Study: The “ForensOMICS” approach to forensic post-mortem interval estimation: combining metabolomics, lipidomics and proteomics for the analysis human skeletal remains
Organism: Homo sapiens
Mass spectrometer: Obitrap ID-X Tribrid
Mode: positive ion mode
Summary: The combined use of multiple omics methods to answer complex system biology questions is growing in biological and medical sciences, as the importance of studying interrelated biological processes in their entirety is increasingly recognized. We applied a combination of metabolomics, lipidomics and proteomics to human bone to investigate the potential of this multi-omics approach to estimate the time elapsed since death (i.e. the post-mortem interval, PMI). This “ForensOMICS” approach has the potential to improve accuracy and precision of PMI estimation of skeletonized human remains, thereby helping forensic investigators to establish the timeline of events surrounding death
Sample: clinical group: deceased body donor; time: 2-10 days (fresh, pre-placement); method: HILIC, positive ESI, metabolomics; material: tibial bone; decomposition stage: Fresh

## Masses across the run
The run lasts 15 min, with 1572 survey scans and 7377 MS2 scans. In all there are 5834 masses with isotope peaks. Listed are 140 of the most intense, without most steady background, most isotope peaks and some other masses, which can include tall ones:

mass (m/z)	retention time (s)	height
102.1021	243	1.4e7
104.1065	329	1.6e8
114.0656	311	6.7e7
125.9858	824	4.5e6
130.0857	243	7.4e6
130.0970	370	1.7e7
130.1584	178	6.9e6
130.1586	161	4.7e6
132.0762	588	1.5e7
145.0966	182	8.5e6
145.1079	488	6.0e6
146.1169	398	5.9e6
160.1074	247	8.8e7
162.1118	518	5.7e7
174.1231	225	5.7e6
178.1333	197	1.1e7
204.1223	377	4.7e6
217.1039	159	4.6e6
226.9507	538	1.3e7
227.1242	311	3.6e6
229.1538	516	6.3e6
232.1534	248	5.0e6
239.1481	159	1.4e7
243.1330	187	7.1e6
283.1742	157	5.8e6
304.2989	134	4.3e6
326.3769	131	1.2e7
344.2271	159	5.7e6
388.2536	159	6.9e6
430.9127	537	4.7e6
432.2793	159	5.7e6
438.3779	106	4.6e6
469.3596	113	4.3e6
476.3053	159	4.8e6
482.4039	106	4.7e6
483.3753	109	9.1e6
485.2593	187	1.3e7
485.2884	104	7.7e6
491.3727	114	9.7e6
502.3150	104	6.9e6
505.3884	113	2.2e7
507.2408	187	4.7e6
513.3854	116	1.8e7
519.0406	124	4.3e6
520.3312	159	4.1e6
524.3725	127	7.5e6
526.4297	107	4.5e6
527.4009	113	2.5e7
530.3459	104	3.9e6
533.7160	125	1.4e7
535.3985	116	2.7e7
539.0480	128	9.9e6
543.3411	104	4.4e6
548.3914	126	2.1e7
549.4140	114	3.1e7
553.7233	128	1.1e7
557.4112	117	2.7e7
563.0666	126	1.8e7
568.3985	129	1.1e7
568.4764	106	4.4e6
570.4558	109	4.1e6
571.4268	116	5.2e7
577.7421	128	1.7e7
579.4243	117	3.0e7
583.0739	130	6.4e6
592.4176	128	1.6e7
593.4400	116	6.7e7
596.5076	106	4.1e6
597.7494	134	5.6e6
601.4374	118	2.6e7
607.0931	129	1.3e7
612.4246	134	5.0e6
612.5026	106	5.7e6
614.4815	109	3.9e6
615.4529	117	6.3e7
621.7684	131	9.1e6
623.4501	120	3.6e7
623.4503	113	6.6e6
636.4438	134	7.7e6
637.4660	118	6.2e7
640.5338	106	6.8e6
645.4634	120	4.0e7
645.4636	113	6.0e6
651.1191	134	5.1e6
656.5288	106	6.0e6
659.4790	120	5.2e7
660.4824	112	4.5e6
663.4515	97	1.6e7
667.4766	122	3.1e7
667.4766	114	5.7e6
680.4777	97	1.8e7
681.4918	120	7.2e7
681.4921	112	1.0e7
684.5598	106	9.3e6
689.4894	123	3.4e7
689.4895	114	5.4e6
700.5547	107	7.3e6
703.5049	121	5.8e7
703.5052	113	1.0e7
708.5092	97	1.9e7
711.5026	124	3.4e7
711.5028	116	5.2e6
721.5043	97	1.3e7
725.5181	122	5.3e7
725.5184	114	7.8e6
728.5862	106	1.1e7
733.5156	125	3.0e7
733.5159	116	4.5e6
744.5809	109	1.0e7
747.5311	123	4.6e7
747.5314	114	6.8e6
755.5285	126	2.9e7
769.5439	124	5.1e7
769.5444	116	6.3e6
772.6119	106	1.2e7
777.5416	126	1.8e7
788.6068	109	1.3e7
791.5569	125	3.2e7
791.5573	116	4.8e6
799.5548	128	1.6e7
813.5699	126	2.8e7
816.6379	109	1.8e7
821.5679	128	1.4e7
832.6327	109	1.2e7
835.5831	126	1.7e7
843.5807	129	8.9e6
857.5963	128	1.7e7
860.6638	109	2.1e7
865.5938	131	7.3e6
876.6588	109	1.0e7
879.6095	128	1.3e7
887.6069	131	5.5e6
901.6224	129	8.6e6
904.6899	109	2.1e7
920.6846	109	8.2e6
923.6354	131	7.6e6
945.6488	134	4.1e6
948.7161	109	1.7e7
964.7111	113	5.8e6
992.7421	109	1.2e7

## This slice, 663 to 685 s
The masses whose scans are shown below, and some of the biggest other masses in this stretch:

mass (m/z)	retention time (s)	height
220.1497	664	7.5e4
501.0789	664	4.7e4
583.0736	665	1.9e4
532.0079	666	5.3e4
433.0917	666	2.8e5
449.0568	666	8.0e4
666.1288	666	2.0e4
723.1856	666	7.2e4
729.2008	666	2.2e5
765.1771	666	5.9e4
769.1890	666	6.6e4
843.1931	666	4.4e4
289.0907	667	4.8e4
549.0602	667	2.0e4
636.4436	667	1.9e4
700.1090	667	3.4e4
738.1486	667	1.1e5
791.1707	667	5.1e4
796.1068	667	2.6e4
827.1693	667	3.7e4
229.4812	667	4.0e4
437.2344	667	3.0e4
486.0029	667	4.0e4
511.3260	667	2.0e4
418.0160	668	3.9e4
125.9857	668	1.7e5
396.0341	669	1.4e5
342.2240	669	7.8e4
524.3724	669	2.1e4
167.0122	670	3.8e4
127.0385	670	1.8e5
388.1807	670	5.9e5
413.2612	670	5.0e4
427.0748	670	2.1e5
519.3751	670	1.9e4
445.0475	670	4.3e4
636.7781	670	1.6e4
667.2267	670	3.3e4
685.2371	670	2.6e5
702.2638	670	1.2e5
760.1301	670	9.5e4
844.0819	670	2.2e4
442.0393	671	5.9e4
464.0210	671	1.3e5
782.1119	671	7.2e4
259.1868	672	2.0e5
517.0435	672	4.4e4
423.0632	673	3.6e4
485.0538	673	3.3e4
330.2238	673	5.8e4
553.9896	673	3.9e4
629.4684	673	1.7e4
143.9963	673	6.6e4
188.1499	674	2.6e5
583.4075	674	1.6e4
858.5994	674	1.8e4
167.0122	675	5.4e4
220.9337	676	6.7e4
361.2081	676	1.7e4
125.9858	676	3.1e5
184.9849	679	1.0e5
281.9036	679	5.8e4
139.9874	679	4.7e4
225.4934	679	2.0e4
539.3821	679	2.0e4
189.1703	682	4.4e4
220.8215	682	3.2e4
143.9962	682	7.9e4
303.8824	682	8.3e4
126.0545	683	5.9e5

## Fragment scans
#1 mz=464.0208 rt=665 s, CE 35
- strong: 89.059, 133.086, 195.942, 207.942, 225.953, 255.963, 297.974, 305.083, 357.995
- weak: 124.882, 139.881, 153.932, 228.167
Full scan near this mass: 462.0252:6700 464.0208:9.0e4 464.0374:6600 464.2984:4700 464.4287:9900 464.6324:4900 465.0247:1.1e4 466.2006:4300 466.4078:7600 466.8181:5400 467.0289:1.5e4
Likely inorganic or metal-containing ion. Confidence 0.80.

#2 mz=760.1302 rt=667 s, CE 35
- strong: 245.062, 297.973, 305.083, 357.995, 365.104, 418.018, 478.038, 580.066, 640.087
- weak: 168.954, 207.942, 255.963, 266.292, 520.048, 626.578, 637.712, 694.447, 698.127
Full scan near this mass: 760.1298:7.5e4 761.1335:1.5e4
Precursor loses C6H12O6 to 580.066. No formula scored well. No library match.

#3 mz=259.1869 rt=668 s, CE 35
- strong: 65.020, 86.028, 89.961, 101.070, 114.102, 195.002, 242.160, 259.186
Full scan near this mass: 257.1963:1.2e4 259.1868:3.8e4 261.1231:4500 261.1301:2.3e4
C10H23N6O2+; most likely C10H22N6O2 as [M+H]+. No structure assigned. Confidence 0.92. Likely class: Carboxylic acids and derivatives. This scan alone may not settle the call.
Assigned peaks:
259.186 = C10H23N6O2+ (precursor)
242.160 = C10H20N5O2+
114.102 = C5H12N3+
101.070 = C4H9N2O+

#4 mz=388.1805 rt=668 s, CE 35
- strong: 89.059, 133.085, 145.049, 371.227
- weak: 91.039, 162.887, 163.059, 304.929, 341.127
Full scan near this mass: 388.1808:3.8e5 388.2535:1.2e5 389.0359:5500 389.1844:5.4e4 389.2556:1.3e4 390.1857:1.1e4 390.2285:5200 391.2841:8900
No formula scored well. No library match.

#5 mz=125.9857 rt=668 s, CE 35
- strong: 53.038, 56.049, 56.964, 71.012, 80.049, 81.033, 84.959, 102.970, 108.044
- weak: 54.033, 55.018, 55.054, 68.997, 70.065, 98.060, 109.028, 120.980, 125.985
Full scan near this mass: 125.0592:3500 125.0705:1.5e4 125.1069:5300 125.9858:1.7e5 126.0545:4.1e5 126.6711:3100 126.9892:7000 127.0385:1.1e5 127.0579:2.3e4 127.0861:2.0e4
Likely calcium adduct ion: CaC3H4NO2+. Confidence 0.65. The spectrum may be mixed.

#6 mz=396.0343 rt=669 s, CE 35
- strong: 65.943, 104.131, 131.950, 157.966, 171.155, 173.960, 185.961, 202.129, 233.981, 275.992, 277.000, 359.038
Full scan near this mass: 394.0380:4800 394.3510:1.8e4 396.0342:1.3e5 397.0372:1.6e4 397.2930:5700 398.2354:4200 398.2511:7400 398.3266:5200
Likely inorganic or metal-containing ion. This scan alone may not settle the call. Confidence 0.78.

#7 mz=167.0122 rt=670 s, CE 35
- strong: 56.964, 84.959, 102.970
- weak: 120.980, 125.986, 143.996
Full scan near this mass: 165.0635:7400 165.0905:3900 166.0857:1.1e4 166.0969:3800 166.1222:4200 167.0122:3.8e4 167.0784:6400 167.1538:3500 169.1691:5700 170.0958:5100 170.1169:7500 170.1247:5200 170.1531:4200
Likely inorganic or metal-containing ion. Confidence 0.80.

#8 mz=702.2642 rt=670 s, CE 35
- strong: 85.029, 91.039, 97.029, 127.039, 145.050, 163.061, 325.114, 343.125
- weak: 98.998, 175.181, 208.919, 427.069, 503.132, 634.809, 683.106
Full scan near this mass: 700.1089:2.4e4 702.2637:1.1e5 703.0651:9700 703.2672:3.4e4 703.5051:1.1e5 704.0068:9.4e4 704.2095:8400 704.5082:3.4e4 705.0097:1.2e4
The ion is C24H48NO22+. This ion alone may not settle the call. Confidence 0.93.
Assigned peaks:
343.125 = C15H21NO8+•
325.114 = C15H19NO7+•
127.039 = C6H7O3+
97.029 = C5H5O2+
91.039 = C3H7O3+
85.029 = C4H5O2+

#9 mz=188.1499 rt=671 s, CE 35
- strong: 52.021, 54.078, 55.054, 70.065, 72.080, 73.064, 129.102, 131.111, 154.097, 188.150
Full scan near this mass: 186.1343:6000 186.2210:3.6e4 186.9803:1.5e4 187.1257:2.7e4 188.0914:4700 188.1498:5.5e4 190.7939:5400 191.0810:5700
C7H18N5O+; most likely C7H17N5O as [M+H]+. No structure assigned. Confidence 0.93. Likely class: Carboxylic acids and derivatives.
Assigned peaks:
188.150 = C7H18N5O+ (precursor)
129.102 = C6H13N2O+
73.064 = C4H9O+
72.080 = C4H10N+
70.065 = C4H8N+
55.054 = C4H7+
Candidates for C7H17N5O [M+H]+, with the chance of each:
N=C(N)NCCCCNC(=O)CN (in silico) (0.12)
N=C(N)NCC(=O)NCCCCN (in silico) (0.10)
none of these (0.78)

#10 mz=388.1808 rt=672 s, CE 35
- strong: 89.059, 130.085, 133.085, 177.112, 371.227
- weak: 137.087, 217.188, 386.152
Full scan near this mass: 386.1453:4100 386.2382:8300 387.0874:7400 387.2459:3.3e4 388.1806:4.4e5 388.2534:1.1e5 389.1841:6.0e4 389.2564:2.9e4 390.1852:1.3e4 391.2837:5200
Ranked ion formulas (unconfirmed): C14H30NO11+ 0.29. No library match.

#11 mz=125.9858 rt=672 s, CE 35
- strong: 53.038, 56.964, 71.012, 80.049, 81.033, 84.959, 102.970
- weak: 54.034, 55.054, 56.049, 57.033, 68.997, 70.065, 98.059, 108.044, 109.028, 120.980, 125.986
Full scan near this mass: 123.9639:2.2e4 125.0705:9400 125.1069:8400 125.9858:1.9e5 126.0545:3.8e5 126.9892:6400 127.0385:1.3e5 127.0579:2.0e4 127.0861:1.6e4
Likely calcium adduct ion: CaC3H4NO2+. Confidence 0.65. The spectrum may be mixed.

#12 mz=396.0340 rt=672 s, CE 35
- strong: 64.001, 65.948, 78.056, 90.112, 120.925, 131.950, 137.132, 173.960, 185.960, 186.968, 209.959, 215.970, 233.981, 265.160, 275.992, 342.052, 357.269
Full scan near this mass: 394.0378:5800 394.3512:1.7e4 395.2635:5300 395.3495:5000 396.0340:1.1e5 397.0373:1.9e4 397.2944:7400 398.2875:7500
Likely inorganic or metal-containing ion. This scan alone may not settle the call. Confidence 0.78.

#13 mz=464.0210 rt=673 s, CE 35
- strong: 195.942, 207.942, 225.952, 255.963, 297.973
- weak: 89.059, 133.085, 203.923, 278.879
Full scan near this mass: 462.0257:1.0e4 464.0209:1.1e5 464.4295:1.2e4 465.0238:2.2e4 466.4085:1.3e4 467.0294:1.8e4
Likely inorganic or metal-containing ion. Confidence 0.80.

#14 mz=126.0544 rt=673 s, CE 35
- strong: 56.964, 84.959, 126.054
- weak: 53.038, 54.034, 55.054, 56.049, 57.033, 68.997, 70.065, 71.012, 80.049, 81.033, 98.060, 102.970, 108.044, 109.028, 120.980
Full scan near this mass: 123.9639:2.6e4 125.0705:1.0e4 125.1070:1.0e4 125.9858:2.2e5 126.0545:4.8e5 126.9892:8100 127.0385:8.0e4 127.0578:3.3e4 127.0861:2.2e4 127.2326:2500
C6H8NO2+; most likely C6H7NO2 as [M+H]+. No structure assigned.

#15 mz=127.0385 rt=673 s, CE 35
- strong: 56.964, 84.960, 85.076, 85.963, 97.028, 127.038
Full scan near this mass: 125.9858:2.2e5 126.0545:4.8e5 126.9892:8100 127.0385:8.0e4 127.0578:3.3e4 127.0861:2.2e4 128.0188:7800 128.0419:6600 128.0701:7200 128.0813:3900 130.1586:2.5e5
Comes out with scan 8, which has this ion among its fragments, so it may be a piece formed before the scan. From this scan alone: The ion is C6H7O3+. This scan alone may not settle the call.

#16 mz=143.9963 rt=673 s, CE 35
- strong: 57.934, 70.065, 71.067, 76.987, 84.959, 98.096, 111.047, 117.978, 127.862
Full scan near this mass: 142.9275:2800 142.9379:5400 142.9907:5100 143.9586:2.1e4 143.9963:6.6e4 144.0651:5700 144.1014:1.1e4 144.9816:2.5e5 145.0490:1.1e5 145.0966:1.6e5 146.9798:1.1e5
Likely inorganic or metal-containing ion. This scan alone may not settle the call. Confidence 0.78.

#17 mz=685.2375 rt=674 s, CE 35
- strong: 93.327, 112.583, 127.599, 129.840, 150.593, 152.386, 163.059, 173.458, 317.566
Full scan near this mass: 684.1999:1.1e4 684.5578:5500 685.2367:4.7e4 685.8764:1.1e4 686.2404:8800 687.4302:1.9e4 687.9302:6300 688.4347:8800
The ion is C24H45O22+. This scan alone may not settle the call. Some main peaks are unassigned, so the spectrum may be mixed.

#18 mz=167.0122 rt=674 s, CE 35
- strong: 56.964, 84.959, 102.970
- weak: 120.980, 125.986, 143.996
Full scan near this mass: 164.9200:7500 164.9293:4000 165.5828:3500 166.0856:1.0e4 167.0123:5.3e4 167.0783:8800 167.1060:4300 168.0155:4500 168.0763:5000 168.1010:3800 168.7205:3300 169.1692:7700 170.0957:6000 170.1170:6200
Likely inorganic or metal-containing ion. Confidence 0.80.

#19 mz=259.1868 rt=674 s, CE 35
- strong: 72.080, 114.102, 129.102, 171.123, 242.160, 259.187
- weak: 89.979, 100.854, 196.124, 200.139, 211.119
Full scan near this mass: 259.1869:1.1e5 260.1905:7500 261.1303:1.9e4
C10H23N6O2+; most likely C10H22N6O2 as [M+H]+. No structure assigned. Confidence 0.94. Likely class: Carboxylic acids and derivatives.
Assigned peaks:
259.187 = C10H23N6O2+ (precursor)
242.160 = C10H20N5O2+
200.139 = C9H18N3O2+
171.123 = C7H15N4O+
129.102 = C6H13N2O+
114.102 = C5H12N3+
72.080 = C4H10N+

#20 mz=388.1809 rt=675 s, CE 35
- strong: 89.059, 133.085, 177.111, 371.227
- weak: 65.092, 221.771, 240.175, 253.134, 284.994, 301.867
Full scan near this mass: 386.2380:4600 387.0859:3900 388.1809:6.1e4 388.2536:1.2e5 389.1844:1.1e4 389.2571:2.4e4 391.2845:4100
No formula scored well. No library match. The spectrum may be mixed.

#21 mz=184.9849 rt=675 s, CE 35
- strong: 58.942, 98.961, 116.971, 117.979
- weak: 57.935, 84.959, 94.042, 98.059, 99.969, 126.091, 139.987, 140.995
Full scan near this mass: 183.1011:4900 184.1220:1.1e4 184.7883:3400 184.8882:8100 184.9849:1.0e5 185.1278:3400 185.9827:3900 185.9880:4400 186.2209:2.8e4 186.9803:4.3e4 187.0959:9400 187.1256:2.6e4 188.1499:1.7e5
Likely inorganic or metal-containing ion. Confidence 0.80.

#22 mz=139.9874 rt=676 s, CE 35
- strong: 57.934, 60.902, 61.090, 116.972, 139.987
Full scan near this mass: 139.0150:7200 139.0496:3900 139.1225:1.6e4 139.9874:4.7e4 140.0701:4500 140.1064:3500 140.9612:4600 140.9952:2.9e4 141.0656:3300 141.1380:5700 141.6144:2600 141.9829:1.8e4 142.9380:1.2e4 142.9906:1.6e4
Likely inorganic or metal-containing ion. Confidence 0.80.

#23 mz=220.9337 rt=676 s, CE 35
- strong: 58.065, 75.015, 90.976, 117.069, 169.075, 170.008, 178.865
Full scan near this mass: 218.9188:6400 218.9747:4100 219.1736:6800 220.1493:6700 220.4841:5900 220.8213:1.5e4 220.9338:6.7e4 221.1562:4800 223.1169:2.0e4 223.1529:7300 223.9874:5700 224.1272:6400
No formula scored well. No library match.

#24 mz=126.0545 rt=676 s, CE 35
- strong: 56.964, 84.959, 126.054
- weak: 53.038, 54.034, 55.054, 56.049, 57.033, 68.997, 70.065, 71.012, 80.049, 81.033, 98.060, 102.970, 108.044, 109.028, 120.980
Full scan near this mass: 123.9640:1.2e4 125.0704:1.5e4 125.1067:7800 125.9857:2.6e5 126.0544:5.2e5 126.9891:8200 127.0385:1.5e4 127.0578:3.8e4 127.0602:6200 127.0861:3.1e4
C6H8NO2+; most likely C6H7NO2 as [M+H]+. No structure assigned.

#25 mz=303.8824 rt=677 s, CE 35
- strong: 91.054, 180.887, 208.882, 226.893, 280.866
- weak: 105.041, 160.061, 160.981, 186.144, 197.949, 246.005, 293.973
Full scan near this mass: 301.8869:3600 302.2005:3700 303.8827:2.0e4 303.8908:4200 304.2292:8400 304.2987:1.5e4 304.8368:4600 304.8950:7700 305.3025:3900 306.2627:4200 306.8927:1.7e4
Likely inorganic or metal-containing ion. Confidence 0.80. The spectrum may be mixed.

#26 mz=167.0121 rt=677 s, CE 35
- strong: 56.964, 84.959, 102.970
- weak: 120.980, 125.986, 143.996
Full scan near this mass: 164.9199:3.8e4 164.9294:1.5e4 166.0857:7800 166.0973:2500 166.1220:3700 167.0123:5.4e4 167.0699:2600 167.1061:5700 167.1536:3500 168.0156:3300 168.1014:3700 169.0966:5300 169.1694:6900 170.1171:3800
Likely calcium adduct ion: CaC5H7N2O2+. Confidence 0.89.

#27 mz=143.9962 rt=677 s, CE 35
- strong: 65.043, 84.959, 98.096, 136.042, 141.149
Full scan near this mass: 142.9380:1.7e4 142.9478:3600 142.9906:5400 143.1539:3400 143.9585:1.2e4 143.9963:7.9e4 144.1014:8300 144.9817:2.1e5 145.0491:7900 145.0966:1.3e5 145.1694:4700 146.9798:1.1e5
Likely inorganic or metal-containing ion. This scan alone may not settle the call. Confidence 0.78.

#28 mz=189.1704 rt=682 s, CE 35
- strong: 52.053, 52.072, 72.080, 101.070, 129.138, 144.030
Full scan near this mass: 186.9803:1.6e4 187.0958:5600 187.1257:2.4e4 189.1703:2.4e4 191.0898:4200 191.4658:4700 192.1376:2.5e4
[M+H]+ of C8H20N4O; best candidate, uncertain: 3-(4-aminobutylamino)propylurea, NCCCCNCCCNC(N)=O. Confidence 0.64.
Assigned peaks:
129.138 = C7H17N2+
101.070 = C4H9N2O+
72.080 = C4H10N+
Candidates for C8H20N4O [M+H]+, with the chance of each:
3-(4-aminobutylamino)propylurea, NCCCCNCCCNC(N)=O (0.64)
4-(3-aminopropylamino)butylurea, NCCCNCCCCNC(N)=O (in silico) (0.03)
none of these (0.33)

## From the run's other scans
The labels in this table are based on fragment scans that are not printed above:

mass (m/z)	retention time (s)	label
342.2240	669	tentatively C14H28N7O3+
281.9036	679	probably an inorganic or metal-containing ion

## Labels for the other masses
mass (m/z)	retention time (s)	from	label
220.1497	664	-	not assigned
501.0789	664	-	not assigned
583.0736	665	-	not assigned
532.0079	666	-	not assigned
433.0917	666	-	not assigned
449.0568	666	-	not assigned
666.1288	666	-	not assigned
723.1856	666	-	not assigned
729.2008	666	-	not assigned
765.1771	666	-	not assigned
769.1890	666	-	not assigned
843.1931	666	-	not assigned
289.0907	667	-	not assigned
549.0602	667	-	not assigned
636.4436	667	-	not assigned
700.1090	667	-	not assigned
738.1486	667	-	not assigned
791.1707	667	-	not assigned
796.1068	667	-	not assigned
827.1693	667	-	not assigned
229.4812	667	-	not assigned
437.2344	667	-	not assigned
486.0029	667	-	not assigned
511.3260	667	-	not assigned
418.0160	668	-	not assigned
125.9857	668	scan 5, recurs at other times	probably a calcium adduct ion (perhaps background, or a peak's tail)
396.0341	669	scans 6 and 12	probably an inorganic or metal-containing ion
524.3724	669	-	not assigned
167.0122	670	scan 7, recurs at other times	probably an inorganic or metal-containing ion (perhaps background, or a peak's tail)
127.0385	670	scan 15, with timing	C6H7O3+, probably an in-source fragment of the molecule that gives 702.2638 (C24H48NO22+)
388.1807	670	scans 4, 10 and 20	not assigned
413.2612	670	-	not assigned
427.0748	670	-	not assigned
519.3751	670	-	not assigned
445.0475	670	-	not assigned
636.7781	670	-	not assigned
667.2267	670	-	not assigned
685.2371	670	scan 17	probably C24H45O22+ (the spectrum may be mixed)
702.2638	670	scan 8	probably C24H48NO22+
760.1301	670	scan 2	not assigned
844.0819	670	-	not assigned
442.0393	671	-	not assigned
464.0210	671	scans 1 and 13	probably an inorganic or metal-containing ion
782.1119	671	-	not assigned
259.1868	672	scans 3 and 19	probably C10H22N6O2 [M+H]+
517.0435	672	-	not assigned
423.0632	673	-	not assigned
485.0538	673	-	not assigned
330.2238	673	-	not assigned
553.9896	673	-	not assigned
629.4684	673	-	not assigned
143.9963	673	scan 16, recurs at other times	probably an inorganic or metal-containing ion (perhaps background, or a peak's tail)
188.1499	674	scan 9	probably C7H17N5O [M+H]+
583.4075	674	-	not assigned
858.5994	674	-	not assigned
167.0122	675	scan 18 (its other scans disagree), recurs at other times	probably an inorganic or metal-containing ion (perhaps background, or a peak's tail)
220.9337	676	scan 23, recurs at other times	not assigned (perhaps background, or a peak's tail)
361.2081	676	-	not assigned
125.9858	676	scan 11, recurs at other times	probably a calcium adduct ion (perhaps background, or a peak's tail)
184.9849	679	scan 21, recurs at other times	probably an inorganic or metal-containing ion (perhaps background, or a peak's tail)
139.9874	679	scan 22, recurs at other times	probably an inorganic or metal-containing ion (perhaps background, or a peak's tail)
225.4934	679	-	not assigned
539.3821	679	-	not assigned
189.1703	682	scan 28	tentatively 3-(4-aminobutylamino)propylurea, C8H20N4O [M+H]+
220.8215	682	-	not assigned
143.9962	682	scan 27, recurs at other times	probably an inorganic or metal-containing ion (perhaps background, or a peak's tail)
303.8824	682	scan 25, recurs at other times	probably an inorganic or metal-containing ion (perhaps background, or a peak's tail)
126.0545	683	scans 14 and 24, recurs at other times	probably C6H7NO2 [M+H]+ (perhaps background, or a peak's tail)